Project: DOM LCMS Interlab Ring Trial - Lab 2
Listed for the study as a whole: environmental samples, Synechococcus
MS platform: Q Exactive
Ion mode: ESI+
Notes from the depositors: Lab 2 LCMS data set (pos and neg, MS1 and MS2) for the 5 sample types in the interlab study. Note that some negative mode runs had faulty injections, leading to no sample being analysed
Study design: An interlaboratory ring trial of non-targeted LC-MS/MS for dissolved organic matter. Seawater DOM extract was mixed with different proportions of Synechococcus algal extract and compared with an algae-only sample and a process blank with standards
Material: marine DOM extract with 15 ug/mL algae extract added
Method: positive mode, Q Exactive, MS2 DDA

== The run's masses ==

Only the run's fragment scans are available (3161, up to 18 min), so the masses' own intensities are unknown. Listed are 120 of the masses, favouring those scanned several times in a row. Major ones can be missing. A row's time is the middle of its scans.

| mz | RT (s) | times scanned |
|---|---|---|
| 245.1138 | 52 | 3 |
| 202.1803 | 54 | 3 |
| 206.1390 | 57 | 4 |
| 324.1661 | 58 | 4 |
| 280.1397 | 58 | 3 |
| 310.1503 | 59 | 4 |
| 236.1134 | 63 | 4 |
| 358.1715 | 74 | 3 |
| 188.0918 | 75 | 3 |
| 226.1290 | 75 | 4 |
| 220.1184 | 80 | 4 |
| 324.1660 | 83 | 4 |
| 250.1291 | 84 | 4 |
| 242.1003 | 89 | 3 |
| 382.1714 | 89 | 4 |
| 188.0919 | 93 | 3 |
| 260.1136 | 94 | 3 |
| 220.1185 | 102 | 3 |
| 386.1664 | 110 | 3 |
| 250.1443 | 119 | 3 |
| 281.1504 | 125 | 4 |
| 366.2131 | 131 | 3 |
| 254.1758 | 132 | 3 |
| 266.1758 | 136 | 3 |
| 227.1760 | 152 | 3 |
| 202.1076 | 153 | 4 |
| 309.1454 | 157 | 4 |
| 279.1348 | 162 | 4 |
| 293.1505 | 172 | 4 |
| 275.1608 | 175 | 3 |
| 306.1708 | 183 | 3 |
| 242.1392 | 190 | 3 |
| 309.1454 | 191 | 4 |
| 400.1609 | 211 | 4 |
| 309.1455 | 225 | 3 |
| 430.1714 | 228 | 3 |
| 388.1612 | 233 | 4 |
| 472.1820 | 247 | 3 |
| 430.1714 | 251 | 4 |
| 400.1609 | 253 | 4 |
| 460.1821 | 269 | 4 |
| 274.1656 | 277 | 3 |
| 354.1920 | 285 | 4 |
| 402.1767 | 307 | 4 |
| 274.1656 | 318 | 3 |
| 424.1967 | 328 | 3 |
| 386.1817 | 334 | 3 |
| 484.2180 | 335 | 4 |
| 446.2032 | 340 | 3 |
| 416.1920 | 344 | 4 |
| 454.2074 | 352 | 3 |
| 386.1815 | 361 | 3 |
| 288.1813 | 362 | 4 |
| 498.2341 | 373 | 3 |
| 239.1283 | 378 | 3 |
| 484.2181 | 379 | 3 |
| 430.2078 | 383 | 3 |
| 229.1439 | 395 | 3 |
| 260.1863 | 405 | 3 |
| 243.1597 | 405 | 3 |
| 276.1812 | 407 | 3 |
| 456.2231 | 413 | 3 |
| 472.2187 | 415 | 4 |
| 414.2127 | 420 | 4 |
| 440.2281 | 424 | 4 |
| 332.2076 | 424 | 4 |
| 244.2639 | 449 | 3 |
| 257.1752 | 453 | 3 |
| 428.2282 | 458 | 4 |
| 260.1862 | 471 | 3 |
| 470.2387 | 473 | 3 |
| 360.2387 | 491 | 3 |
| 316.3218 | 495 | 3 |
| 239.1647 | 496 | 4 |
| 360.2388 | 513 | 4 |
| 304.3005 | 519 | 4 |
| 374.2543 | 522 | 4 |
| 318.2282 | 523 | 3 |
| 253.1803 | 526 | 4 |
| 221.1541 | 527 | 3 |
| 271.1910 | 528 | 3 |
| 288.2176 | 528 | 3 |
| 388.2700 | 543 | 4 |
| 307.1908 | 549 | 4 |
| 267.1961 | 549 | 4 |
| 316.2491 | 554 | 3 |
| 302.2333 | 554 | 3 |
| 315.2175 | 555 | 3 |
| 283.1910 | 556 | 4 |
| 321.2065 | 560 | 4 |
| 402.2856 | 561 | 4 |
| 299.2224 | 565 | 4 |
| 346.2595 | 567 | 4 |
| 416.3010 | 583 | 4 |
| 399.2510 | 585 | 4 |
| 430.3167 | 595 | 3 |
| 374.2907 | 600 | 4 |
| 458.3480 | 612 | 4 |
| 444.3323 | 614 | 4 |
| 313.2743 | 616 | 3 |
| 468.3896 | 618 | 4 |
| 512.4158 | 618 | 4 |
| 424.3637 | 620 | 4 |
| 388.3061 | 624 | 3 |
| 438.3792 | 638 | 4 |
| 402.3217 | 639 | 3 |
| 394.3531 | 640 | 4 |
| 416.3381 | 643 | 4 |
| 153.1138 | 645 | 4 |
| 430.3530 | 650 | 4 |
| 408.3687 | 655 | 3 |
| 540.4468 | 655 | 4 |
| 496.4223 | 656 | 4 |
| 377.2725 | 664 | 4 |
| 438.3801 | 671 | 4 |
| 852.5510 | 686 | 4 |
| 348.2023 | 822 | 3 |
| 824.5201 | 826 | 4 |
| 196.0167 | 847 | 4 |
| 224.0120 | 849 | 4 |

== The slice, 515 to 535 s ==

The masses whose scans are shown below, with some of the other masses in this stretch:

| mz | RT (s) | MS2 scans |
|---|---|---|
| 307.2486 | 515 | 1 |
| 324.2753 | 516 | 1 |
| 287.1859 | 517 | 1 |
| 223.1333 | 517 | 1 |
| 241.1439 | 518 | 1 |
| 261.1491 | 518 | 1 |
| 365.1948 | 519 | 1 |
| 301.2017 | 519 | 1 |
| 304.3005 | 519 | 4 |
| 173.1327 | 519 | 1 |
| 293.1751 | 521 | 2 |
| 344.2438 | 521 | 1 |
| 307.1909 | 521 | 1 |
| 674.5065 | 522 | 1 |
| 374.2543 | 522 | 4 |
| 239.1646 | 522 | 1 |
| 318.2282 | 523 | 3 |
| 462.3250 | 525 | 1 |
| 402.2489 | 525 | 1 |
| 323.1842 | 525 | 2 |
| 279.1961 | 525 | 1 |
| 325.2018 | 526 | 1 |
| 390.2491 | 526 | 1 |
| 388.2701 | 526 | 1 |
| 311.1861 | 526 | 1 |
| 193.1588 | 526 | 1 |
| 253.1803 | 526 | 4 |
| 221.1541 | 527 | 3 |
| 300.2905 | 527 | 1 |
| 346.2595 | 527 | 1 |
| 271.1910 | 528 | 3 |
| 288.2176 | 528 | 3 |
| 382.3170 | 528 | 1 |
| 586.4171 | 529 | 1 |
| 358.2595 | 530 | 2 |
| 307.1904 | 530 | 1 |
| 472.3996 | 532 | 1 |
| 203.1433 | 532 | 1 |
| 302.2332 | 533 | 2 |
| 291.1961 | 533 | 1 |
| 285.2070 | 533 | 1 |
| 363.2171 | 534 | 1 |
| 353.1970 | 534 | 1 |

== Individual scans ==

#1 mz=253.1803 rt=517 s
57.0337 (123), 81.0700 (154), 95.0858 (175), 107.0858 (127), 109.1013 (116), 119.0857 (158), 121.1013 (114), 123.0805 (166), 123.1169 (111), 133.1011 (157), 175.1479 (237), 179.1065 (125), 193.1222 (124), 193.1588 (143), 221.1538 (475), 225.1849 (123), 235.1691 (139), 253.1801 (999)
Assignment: Level 3: related to the [M+H]+ ion of Methyl jasmonate, CCC=CCC1C(=O)CCC1CC(=O)OC, with +C2H4 (+28.0313 Da). So [M+H]+ of C15H24O3. The formula is firmer than the structure.
Fragment ions: 57.0337: C3H5O+ | 81.0700: C6H9+ | 95.0858: C7H11+ | 107.0858: C8H11+ | 109.1013: C8H13+ | 119.0857: C9H11+ | 121.1013: C9H13+ | 123.1169: C9H15+ | 133.1011: C10H13+ | 175.1479: C13H19+ (C2H6O3 lost) | 179.1065: C11H15O2+ (C4H10O lost) | 193.1222: C12H17O2+ (C3H8O lost) | 193.1588: C13H21O+ (C2H4O2 lost) | 221.1538: C14H21O2+ (CH4O lost) | 235.1691: C15H23O2+ (H2O lost) | 253.1801: precursor

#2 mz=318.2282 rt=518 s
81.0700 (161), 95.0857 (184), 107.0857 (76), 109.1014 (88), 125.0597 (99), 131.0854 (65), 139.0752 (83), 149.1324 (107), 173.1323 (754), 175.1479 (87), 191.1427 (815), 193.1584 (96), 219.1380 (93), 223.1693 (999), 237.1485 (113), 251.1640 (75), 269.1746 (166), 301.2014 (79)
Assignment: The ion is C16H32NO5+.
Fragment ions: 81.0700: C6H9+ | 95.0857: C7H11+ | 107.0857: C8H11+ | 109.1014: C8H13+ | 125.0597: C7H9O2+ | 131.0854: C10H11+ | 139.0752: C8H11O2+ | 149.1324: C11H17+ | 173.1323: C13H17+ | 175.1479: C13H19+ | 191.1427: C13H19O+ | 193.1584: C13H21O+ | 219.1380: C14H19O2+ | 223.1693: C14H23O2+ | 237.1485: C14H21O3+ | 251.1640: C15H23O3+ | 269.1746: C15H25O4+ | 301.2014: C16H29O5+ (NH3 lost)

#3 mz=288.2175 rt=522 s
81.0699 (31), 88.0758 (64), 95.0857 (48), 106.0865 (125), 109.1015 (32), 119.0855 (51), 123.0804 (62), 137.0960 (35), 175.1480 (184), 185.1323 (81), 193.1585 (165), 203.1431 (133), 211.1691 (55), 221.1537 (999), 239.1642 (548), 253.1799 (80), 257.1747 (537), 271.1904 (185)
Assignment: The ion is C15H30NO4+.
Fragment ions: 95.0857: C7H11+ | 119.0855: C9H11+ | 175.1480: C13H19+ | 185.1323: C14H17+ | 193.1585: C13H21O+ | 203.1431: C14H19O+ | 211.1691: C13H23O2+ (C2H7NO2 lost) | 221.1537: C14H21O2+ | 239.1642: C14H23O3+ | 253.1799: C15H25O3+ (H2O + NH3 lost) | 257.1747: C14H25O4+ (CH5N lost) | 271.1904: C15H27O4+ (NH3 lost)

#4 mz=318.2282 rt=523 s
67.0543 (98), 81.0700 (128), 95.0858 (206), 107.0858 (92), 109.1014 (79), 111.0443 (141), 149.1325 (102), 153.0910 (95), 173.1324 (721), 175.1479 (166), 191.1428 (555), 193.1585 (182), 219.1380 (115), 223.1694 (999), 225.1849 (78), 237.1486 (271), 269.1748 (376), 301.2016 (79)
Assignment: The ion is C16H32NO5+.
Fragment ions: 67.0543: C5H7+ | 81.0700: C6H9+ | 95.0858: C7H11+ | 107.0858: C8H11+ | 109.1014: C8H13+ | 111.0443: C6H7O2+ | 149.1325: C11H17+ | 153.0910: C9H13O2+ | 173.1324: C13H17+ | 175.1479: C13H19+ | 191.1428: C13H19O+ | 193.1585: C13H21O+ | 219.1380: C14H19O2+ | 223.1694: C14H23O2+ | 225.1849: C14H25O2+ (C2H7NO3 lost) | 237.1486: C14H21O3+ | 269.1748: C15H25O4+ | 301.2016: C16H29O5+ (NH3 lost)

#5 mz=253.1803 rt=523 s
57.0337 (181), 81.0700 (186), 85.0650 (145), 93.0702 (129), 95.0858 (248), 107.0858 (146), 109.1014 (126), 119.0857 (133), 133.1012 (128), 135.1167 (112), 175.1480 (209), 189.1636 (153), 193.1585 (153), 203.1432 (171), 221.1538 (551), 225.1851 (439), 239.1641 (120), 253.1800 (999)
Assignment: The ion is C15H25O3+.
Fragment ions: 57.0337: C3H5O+ | 81.0700: C6H9+ | 85.0650: C5H9O+ | 93.0702: C7H9+ | 95.0858: C7H11+ | 107.0858: C8H11+ | 109.1014: C8H13+ | 119.0857: C9H11+ | 133.1012: C10H13+ | 135.1167: C10H15+ | 175.1480: C13H19+ (C2H6O3 lost) | 189.1636: C14H21+ (CH2O2 + H2O lost) | 193.1585: C13H21O+ (C2H4O2 lost) | 203.1432: C14H19O+ | 221.1538: C14H21O2+ (CH4O lost) | 225.1851: C14H25O2+ (CO lost) | 239.1641: C14H23O3+ (CH2 lost) | 253.1800: precursor

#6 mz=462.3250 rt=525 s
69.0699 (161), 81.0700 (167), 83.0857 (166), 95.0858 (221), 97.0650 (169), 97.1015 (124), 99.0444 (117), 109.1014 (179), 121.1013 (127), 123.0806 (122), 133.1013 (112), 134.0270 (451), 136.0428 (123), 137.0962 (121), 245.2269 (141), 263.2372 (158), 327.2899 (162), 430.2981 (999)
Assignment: Ion C24H48NO5S+, likely [M+H]+ of C24H47NO5S; structure open. Likely class: Carboxylic acids and derivatives.
Fragment ions: 69.0699: C5H9+ | 81.0700: C6H9+ | 83.0857: C6H11+ | 95.0858: C7H11+ | 97.0650: C6H9O+ | 97.1015: C7H13+ | 99.0444: C5H7O2+ | 109.1014: C8H13+ | 121.1013: C9H13+ | 133.1013: C10H13+ | 134.0270: C4H8NO2S+ | 136.0428: C4H10NO2S+ | 137.0962: C9H13O+ | 245.2269: C18H29+ | 263.2372: C18H31O+ | 327.2899: C20H39O3+ | 430.2981: C23H44NO4S+ (CH4O lost)

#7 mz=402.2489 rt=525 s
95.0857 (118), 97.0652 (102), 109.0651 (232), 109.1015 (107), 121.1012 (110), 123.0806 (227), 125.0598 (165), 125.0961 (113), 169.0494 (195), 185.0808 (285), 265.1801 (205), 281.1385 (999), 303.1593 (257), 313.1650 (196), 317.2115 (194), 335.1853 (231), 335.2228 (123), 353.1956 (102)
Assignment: Ion C20H36NO7+, likely [M+NH4]+ of C20H32O7; structure open.
Fragment ions: 95.0857: C7H11+ | 97.0652: C6H9O+ | 109.0651: C7H9O+ | 109.1015: C8H13+ | 121.1012: C9H13+ | 125.0598: C7H9O2+ | 125.0961: C8H13O+ | 169.0494: C8H9O4+ | 185.0808: C9H13O4+ | 265.1801: C16H25O3+ | 303.1593: C18H23O4+ | 313.1650: C16H25O6+ (C4H11NO lost) | 335.1853: C19H27O5+ | 353.1956: C19H29O6+

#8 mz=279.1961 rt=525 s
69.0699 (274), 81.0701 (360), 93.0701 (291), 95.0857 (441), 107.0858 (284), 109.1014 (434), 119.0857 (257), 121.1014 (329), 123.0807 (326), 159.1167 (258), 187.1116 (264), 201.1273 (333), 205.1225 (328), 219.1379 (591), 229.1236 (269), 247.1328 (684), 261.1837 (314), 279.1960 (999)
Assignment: The ion is C17H27O3+.
Fragment ions: 69.0699: C5H9+ | 81.0701: C6H9+ | 93.0701: C7H9+ | 95.0857: C7H11+ | 107.0858: C8H11+ | 109.1014: C8H13+ | 119.0857: C9H11+ | 121.1014: C9H13+ | 159.1167: C12H15+ | 201.1273: C14H17O+ | 205.1225: C13H17O2+ (C4H10O lost) | 219.1379: C14H19O2+ (C3H8O lost) | 279.1960: precursor

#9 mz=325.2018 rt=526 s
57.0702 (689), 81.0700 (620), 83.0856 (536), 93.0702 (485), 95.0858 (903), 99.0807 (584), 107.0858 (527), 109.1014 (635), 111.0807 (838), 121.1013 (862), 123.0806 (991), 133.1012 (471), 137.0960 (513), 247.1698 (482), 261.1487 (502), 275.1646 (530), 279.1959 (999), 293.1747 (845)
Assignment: The ion is C18H29O5+.
Fragment ions: 57.0702: C4H9+ | 81.0700: C6H9+ | 83.0856: C6H11+ | 93.0702: C7H9+ | 95.0858: C7H11+ | 99.0807: C6H11O+ | 107.0858: C8H11+ | 109.1014: C8H13+ | 111.0807: C7H11O+ | 121.1013: C9H13+ | 133.1012: C10H13+ | 137.0960: C9H13O+ | 247.1698: C16H23O2+ (C2H6O3 lost) | 261.1487: C16H21O3+ | 275.1646: C17H23O3+ | 279.1959: C17H27O3+ (CH2O2 lost) | 293.1747: C17H25O4+ (CH4O lost)

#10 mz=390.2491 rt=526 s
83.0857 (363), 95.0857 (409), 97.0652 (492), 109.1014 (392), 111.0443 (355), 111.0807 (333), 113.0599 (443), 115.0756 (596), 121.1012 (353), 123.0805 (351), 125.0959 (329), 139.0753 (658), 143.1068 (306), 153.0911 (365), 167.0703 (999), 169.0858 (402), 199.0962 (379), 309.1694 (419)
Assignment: Ion formula probably C19H36NO7+.
Fragment ions: 83.0857: C6H11+ | 95.0857: C7H11+ | 97.0652: C6H9O+ | 109.1014: C8H13+ | 111.0443: C6H7O2+ | 111.0807: C7H11O+ | 113.0599: C6H9O2+ | 115.0756: C6H11O2+ | 121.1012: C9H13+ | 125.0959: C8H13O+ | 139.0753: C8H11O2+ | 143.1068: C8H15O2+ | 153.0911: C9H13O2+ | 167.0703: C9H11O3+ | 169.0858: C9H13O3+ | 199.0962: C10H15O4+ | 309.1694: C17H25O5+

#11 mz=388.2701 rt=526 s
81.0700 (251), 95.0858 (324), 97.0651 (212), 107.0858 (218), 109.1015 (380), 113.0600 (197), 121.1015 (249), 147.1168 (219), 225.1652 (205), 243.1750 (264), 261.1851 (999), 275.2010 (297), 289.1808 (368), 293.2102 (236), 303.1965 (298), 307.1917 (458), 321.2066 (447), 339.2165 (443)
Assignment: Ion C20H38NO6+, likely [M+NH4]+ of C20H34O6; structure open.
Fragment ions: 81.0700: C6H9+ | 95.0858: C7H11+ | 97.0651: C6H9O+ | 107.0858: C8H11+ | 109.1015: C8H13+ | 113.0600: C6H9O2+ | 121.1015: C9H13+ | 147.1168: C11H15+ | 243.1750: C17H23O+ | 261.1851: C17H25O2+ | 275.2010: C18H27O2+ | 289.1808: C18H25O3+ | 293.2102: C18H29O3+ | 303.1965: C19H27O3+ | 307.1917: C18H27O4+ | 321.2066: C19H29O4+ | 339.2165: C19H31O5+

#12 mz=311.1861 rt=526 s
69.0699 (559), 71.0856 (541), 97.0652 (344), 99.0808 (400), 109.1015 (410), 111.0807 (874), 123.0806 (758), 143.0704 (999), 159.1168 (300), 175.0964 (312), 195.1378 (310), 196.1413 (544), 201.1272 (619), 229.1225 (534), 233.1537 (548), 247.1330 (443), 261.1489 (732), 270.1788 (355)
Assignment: Ion C17H27O5+, likely [M+H]+ of C17H26O5; structure open.
Fragment ions: 69.0699: C5H9+ | 71.0856: C5H11+ | 97.0652: C6H9O+ | 99.0808: C6H11O+ | 109.1015: C8H13+ | 111.0807: C7H11O+ | 143.0704: C7H11O3+ | 159.1168: C12H15+ | 175.0964: C8H15O4+ | 195.1378: C12H19O2+ | 201.1272: C14H17O+ | 229.1225: C15H17O2+ | 233.1537: C15H21O2+ (C2H6O3 lost) | 247.1330: C15H19O3+ | 261.1489: C16H21O3+

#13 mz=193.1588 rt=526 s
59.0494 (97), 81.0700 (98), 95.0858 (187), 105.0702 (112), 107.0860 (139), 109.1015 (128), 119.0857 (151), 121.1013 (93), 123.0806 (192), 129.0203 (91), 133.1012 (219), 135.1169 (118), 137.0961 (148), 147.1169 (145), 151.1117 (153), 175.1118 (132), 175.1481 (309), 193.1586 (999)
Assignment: The ion is C13H21O+.
Fragment ions: 59.0494: C3H7O+ | 81.0700: C6H9+ | 95.0858: C7H11+ (C6H10O lost) | 105.0702: C8H9+ (C5H12O lost) | 107.0860: C8H11+ (C5H10O lost) | 109.1015: C8H13+ (C5H8O lost) | 119.0857: C9H11+ (C4H10O lost) | 121.1013: C9H13+ (C4H8O lost) | 133.1012: C10H13+ (C3H8O lost) | 135.1169: C10H15+ (C3H6O lost) | 137.0961: C9H13O+ (C4H8 lost) | 147.1169: C11H15+ (C2H6O lost) | 151.1117: C10H15O+ (C3H6 lost) | 175.1481: C13H19+ (H2O lost) | 193.1586: precursor

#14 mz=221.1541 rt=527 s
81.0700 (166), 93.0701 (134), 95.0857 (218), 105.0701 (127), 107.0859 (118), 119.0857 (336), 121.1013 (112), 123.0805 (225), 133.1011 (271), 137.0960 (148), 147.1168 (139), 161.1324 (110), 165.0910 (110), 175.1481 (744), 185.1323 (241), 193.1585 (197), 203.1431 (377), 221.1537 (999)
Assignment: The ion is C14H21O2+.
Fragment ions: 81.0700: C6H9+ | 93.0701: C7H9+ | 95.0857: C7H11+ | 105.0701: C8H9+ | 107.0859: C8H11+ | 119.0857: C9H11+ | 121.1013: C9H13+ | 133.1011: C10H13+ (C4H8O2 lost) | 137.0960: C9H13O+ (C5H8O lost) | 147.1168: C11H15+ (C3H6O2 lost) | 161.1324: C12H17+ (C2H4O2 lost) | 165.0910: C10H13O2+ (C4H8 lost) | 175.1481: C13H19+ (CH2O2 lost) | 185.1323: C14H17+ (2 H2O lost) | 193.1585: C13H21O+ (CO lost) | 203.1431: C14H19O+ (H2O lost) | 221.1537: precursor

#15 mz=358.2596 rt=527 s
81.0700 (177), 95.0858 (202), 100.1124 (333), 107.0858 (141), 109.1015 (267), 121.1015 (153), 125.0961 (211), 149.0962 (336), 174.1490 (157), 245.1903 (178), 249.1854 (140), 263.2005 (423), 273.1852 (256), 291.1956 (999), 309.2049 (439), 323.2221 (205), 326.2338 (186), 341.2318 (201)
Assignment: The ion is C19H36NO5+.
Fragment ions: 81.0700: C6H9+ | 95.0858: C7H11+ | 107.0858: C8H11+ | 109.1015: C8H13+ | 121.1015: C9H13+ | 125.0961: C8H13O+ | 149.0962: C10H13O+ | 174.1490: C9H20NO2+ | 245.1903: C17H25O+ | 249.1854: C16H25O2+ | 263.2005: C17H27O2+ | 273.1852: C18H25O2+ | 291.1956: C18H27O3+ | 323.2221: C19H31O4+ (H2O + NH3 lost) | 326.2338: C18H32NO4+ (CH4O lost) | 341.2318: C19H33O5+ (NH3 lost)

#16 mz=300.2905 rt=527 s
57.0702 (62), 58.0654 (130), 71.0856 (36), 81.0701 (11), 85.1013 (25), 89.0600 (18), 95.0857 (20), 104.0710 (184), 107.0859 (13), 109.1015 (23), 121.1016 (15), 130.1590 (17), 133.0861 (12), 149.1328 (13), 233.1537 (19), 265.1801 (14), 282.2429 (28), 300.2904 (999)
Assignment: The ion is C18H38NO2+.
Fragment ions: 57.0702: C4H9+ | 58.0654: C3H8N+ | 71.0856: C5H11+ | 81.0701: C6H9+ | 85.1013: C6H13+ | 95.0857: C7H11+ | 104.0710: C4H10NO2+ | 107.0859: C8H11+ | 109.1015: C8H13+ | 121.1016: C9H13+ | 130.1590: C8H20N+ | 149.1328: C11H17+ | 300.2904: precursor

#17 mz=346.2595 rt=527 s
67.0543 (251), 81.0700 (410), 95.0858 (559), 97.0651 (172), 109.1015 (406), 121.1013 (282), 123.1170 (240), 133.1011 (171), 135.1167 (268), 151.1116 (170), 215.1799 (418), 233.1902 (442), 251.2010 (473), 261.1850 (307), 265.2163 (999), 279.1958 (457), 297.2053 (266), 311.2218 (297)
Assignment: The ion is C18H36NO5+.
Fragment ions: 67.0543: C5H7+ | 81.0700: C6H9+ | 95.0858: C7H11+ | 97.0651: C6H9O+ | 109.1015: C8H13+ | 121.1013: C9H13+ | 123.1170: C9H15+ | 133.1011: C10H13+ | 135.1167: C10H15+ | 151.1116: C10H15O+ | 215.1799: C16H23+ | 233.1902: C16H25O+ | 251.2010: C16H27O2+ | 261.1850: C17H25O2+ | 265.2163: C17H29O2+ | 279.1958: C17H27O3+ | 297.2053: C17H29O4+ | 311.2218: C18H31O4+ (H2O + NH3 lost)

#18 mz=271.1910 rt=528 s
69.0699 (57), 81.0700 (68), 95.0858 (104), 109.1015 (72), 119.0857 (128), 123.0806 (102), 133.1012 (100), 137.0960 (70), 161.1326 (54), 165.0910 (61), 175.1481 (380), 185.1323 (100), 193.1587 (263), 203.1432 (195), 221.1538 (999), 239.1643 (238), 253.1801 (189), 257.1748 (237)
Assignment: The ion is C15H27O4+.
Fragment ions: 69.0699: C5H9+ | 81.0700: C6H9+ | 95.0858: C7H11+ | 109.1015: C8H13+ | 119.0857: C9H11+ | 133.1012: C10H13+ | 137.0960: C9H13O+ | 161.1326: C12H17+ | 175.1481: C13H19+ | 185.1323: C14H17+ | 193.1587: C13H21O+ (C2H6O3 lost) | 203.1432: C14H19O+ | 221.1538: C14H21O2+ | 239.1643: C14H23O3+ (CH4O lost) | 253.1801: C15H25O3+ (H2O lost) | 257.1748: C14H25O4+ (CH2 lost)

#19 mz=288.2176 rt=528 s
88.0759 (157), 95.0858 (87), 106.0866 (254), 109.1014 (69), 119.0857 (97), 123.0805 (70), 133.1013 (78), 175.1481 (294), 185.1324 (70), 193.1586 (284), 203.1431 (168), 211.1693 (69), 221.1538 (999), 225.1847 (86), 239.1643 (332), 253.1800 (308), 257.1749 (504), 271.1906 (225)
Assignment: The ion is C15H30NO4+.
Fragment ions: 95.0858: C7H11+ | 109.1014: C8H13+ | 119.0857: C9H11+ | 133.1013: C10H13+ | 175.1481: C13H19+ | 185.1324: C14H17+ | 193.1586: C13H21O+ | 203.1431: C14H19O+ | 211.1693: C13H23O2+ (C2H7NO2 lost) | 221.1538: C14H21O2+ | 225.1847: C14H25O2+ (CH5NO2 lost) | 239.1643: C14H23O3+ | 253.1800: C15H25O3+ (H2O + NH3 lost) | 257.1749: C14H25O4+ (CH5N lost) | 271.1906: C15H27O4+ (NH3 lost)

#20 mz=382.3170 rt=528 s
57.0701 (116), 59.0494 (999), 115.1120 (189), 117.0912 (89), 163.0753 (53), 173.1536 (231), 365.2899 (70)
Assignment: Ion C19H44NO6+, likely [M+NH4]+ of C19H40O6; structure open. Likely class: Organooxygen compounds.
Fragment ions: 57.0701: C4H9+ | 59.0494: C3H7O+ | 115.1120: C7H15O+ | 117.0912: C6H13O2+ | 173.1536: C10H21O2+ | 365.2899: C19H41O6+ (NH3 lost)
Possible structures for C19H40O6 [M+NH4]+ (probability): 0.21 5,8,11,14-tetramethyl-4,7,10,13,16-pentaoxaicosan-2-ol, CCCCOCC(C)OCC(C)OCC(C)OCC(C)OCC(C)O | 0.10 CCCCOC(C)COC(C)COC(C)COC(C)COC(C)CO | 0.06 CC(C)COC(C)COC(C)COC(C)COC(C)COC(C)CO | 0.63 none of these

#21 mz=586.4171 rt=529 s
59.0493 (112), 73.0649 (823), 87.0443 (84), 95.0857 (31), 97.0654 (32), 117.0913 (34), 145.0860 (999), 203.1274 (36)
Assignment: Ion C28H60NO11+, likely [M+NH4]+ of C28H56O11; structure open.
Fragment ions: 59.0493: C3H7O+ | 73.0649: C4H9O+ | 87.0443: C4H7O2+ | 145.0860: C7H13O3+

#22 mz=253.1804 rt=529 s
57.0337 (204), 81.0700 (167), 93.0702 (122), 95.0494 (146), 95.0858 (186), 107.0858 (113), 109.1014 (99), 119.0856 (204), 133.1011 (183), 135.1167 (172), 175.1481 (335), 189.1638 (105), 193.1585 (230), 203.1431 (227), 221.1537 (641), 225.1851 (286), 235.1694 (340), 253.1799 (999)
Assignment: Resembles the [M+H]+ spectrum of Methyl jasmonate (CCC=CCC1C(=O)CCC1CC(=O)OC, m/z 225.1485); the precursor differs by +C2H4. That gives C15H24O3 ([M+H]+). Treat the relationship as a lead only.
Fragment ions: 57.0337: C3H5O+ | 81.0700: C6H9+ | 93.0702: C7H9+ | 95.0494: C6H7O+ | 95.0858: C7H11+ | 107.0858: C8H11+ | 109.1014: C8H13+ | 119.0856: C9H11+ | 133.1011: C10H13+ | 135.1167: C10H15+ | 175.1481: C13H19+ (C2H6O3 lost) | 189.1638: C14H21+ (CH2O2 + H2O lost) | 193.1585: C13H21O+ (C2H4O2 lost) | 203.1431: C14H19O+ | 221.1537: C14H21O2+ (CH4O lost) | 235.1694: C15H23O2+ (H2O lost) | 253.1799: precursor

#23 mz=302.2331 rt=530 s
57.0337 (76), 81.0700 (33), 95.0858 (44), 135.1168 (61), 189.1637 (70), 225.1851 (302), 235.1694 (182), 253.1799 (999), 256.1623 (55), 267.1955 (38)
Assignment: The ion is C16H32NO4+.
Fragment ions: 57.0337: C3H5O+ | 95.0858: C7H11+ | 135.1168: C10H15+ | 189.1637: C14H21+ | 225.1851: C14H25O2+ (C2H7NO2 lost) | 235.1694: C15H23O2+ | 253.1799: C15H25O3+

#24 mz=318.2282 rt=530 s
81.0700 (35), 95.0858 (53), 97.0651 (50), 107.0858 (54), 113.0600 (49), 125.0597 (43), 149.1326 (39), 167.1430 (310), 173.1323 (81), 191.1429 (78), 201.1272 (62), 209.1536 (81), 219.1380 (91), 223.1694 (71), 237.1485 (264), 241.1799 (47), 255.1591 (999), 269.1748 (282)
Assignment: The ion is C16H32NO5+.
Fragment ions: 95.0858: C7H11+ | 97.0651: C6H9O+ | 107.0858: C8H11+ | 113.0600: C6H9O2+ | 125.0597: C7H9O2+ | 167.1430: C11H19O+ | 173.1323: C13H17+ | 191.1429: C13H19O+ | 201.1272: C14H17O+ | 209.1536: C13H21O2+ | 219.1380: C14H19O2+ | 223.1694: C14H23O2+ | 237.1485: C14H21O3+ | 241.1799: C14H25O3+ (C2H7NO2 lost) | 255.1591: C14H23O4+ | 269.1748: C15H25O4+

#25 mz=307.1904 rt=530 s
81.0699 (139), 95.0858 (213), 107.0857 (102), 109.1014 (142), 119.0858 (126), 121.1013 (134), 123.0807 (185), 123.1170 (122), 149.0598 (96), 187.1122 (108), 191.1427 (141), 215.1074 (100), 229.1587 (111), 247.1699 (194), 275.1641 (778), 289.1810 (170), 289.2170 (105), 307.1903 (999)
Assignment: The ion is C18H27O4+.
Fragment ions: 81.0699: C6H9+ | 95.0858: C7H11+ | 107.0857: C8H11+ | 109.1014: C8H13+ | 119.0858: C9H11+ | 121.1013: C9H13+ | 123.1170: C9H15+ | 149.0598: C9H9O2+ | 187.1122: C13H15O+ | 191.1427: C13H19O+ | 229.1587: C16H21O+ (C2H6O3 lost) | 247.1699: C16H23O2+ (C2H4O2 lost) | 275.1641: C17H23O3+ (CH4O lost) | 289.1810: C18H25O3+ (H2O lost) | 307.1903: precursor

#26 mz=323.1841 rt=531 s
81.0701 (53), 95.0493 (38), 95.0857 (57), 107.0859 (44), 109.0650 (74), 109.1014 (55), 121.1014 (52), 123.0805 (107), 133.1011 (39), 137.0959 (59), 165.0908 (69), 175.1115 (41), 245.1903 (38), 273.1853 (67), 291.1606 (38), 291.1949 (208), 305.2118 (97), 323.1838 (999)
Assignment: Ion C16H28NaO5+, likely [M+Na]+ of C16H28O5; structure open. This ion alone may not settle the call.
Fragment ions: 81.0701: C6H9+ | 95.0493: C6H7O+ | 95.0857: C7H11+ | 107.0859: C8H11+ | 109.0650: C7H9O+ | 109.1014: C8H13+ | 121.1014: C9H13+ | 133.1011: C10H13+ | 137.0959: C9H13O+ | 165.0908: C10H13O2+ | 175.1115: C12H15O+ | 323.1838: precursor

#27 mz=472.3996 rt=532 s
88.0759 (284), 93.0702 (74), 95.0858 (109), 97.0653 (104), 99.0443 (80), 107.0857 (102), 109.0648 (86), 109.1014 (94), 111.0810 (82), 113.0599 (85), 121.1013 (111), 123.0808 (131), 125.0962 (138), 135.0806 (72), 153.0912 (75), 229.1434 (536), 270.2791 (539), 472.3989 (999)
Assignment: The ion is C27H54NO5+.
Fragment ions: 93.0702: C7H9+ | 95.0858: C7H11+ | 97.0653: C6H9O+ | 99.0443: C5H7O2+ | 107.0857: C8H11+ | 109.0648: C7H9O+ | 109.1014: C8H13+ | 111.0810: C7H11O+ | 113.0599: C6H9O2+ | 121.1013: C9H13+ | 125.0962: C8H13O+ | 135.0806: C9H11O+ | 153.0912: C9H13O2+ | 229.1434: C12H21O4+ | 270.2791: C17H36NO+ | 472.3989: precursor

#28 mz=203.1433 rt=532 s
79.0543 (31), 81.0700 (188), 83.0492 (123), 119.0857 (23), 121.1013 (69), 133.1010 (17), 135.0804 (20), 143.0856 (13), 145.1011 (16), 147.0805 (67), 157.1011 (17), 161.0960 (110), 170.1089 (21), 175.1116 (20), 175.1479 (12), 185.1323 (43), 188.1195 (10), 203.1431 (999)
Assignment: The ion is C14H19O+.
Fragment ions: 79.0543: C6H7+ | 81.0700: C6H9+ | 83.0492: C5H7O+ | 119.0857: C9H11+ (C5H8O lost) | 121.1013: C9H13+ (C5H6O lost) | 133.1010: C10H13+ (C4H6O lost) | 135.0804: C9H11O+ (C5H8 lost) | 143.0856: C11H11+ (C3H8O lost) | 145.1011: C11H13+ (C3H6O lost) | 147.0805: C10H11O+ (C4H8 lost) | 157.1011: C12H13+ (C2H6O lost) | 161.0960: C11H13O+ (C3H6 lost) | 170.1089: C13H14+• | 175.1116: C12H15O+ (C2H4 lost) | 175.1479: C13H19+ (CO lost) | 185.1323: C14H17+ (H2O lost) | 203.1431: precursor

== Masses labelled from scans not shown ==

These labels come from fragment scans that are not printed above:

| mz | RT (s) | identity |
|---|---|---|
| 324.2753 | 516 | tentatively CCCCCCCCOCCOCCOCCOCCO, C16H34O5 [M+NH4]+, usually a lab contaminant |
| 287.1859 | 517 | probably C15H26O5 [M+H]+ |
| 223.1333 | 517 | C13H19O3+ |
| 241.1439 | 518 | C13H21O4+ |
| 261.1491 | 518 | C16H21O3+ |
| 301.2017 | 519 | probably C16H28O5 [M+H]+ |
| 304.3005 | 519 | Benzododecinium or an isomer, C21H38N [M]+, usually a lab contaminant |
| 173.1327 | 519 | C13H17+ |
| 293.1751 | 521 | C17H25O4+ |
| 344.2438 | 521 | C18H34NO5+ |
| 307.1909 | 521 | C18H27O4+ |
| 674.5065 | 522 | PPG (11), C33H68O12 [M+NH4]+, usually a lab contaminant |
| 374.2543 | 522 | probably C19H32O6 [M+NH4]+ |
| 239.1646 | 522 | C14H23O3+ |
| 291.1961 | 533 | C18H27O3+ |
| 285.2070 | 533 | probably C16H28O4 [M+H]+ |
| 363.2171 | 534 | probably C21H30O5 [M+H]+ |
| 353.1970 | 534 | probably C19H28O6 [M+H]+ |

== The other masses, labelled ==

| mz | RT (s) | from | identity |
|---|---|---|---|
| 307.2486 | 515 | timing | probably [M+H]+ of the molecule that gives 324.2753 (tentatively CCCCCCCCOCCOCCOCCOCCO), usually a lab contaminant |
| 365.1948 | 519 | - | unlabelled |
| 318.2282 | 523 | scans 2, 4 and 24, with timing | probably [M+NH4]+ of the molecule that gives 323.1842 (C16H28O5) |
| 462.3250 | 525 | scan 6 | probably C24H47NO5S [M+H]+ |
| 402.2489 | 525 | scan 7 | probably C20H32O7 [M+NH4]+ |
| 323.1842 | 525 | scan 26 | probably C16H28O5 [M+Na]+ |
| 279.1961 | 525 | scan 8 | C17H27O3+ |
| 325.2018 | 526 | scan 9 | C18H29O5+ |
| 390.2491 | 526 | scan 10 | tentatively C19H36NO7+ |
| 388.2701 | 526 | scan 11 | probably C20H34O6 [M+NH4]+ |
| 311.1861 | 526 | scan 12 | probably C17H26O5 [M+H]+ |
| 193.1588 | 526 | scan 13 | C13H21O+ |
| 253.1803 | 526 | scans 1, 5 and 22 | probably C15H24O3 [M+H]+ |
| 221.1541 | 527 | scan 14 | C14H21O2+ |
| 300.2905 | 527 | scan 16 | C18H38NO2+ |
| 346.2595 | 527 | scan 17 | C18H36NO5+ |
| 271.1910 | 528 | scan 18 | C15H27O4+ |
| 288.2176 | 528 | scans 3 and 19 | C15H30NO4+ |
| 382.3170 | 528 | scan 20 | probably C19H40O6 [M+NH4]+ |
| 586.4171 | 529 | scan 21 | probably C28H56O11 [M+NH4]+ |
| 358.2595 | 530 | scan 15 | C19H36NO5+ |
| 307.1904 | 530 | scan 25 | C18H27O4+ |
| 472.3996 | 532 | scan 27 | C27H54NO5+ |
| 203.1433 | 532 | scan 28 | C14H19O+ |
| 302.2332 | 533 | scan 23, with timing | probably [M+NH4]+ of the molecule that gives 285.2070 (C16H28O4) |

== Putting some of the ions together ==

- At 516 s, 2 masses probably come from one molecule, tentatively CCCCCCCCOCCOCCOCCOCCO (C16H34O5), usually a lab contaminant: 324.2753 [M+NH4]+ and 307.2486 [M+H]+.
- At 525 s, 2 masses probably come from one molecule, C16H28O5: 323.1842 [M+Na]+ and 318.2282 [M+NH4]+.
- At 533 s, 2 masses probably come from one molecule, C16H28O4: 285.2070 [M+H]+ and 302.2332 [M+NH4]+.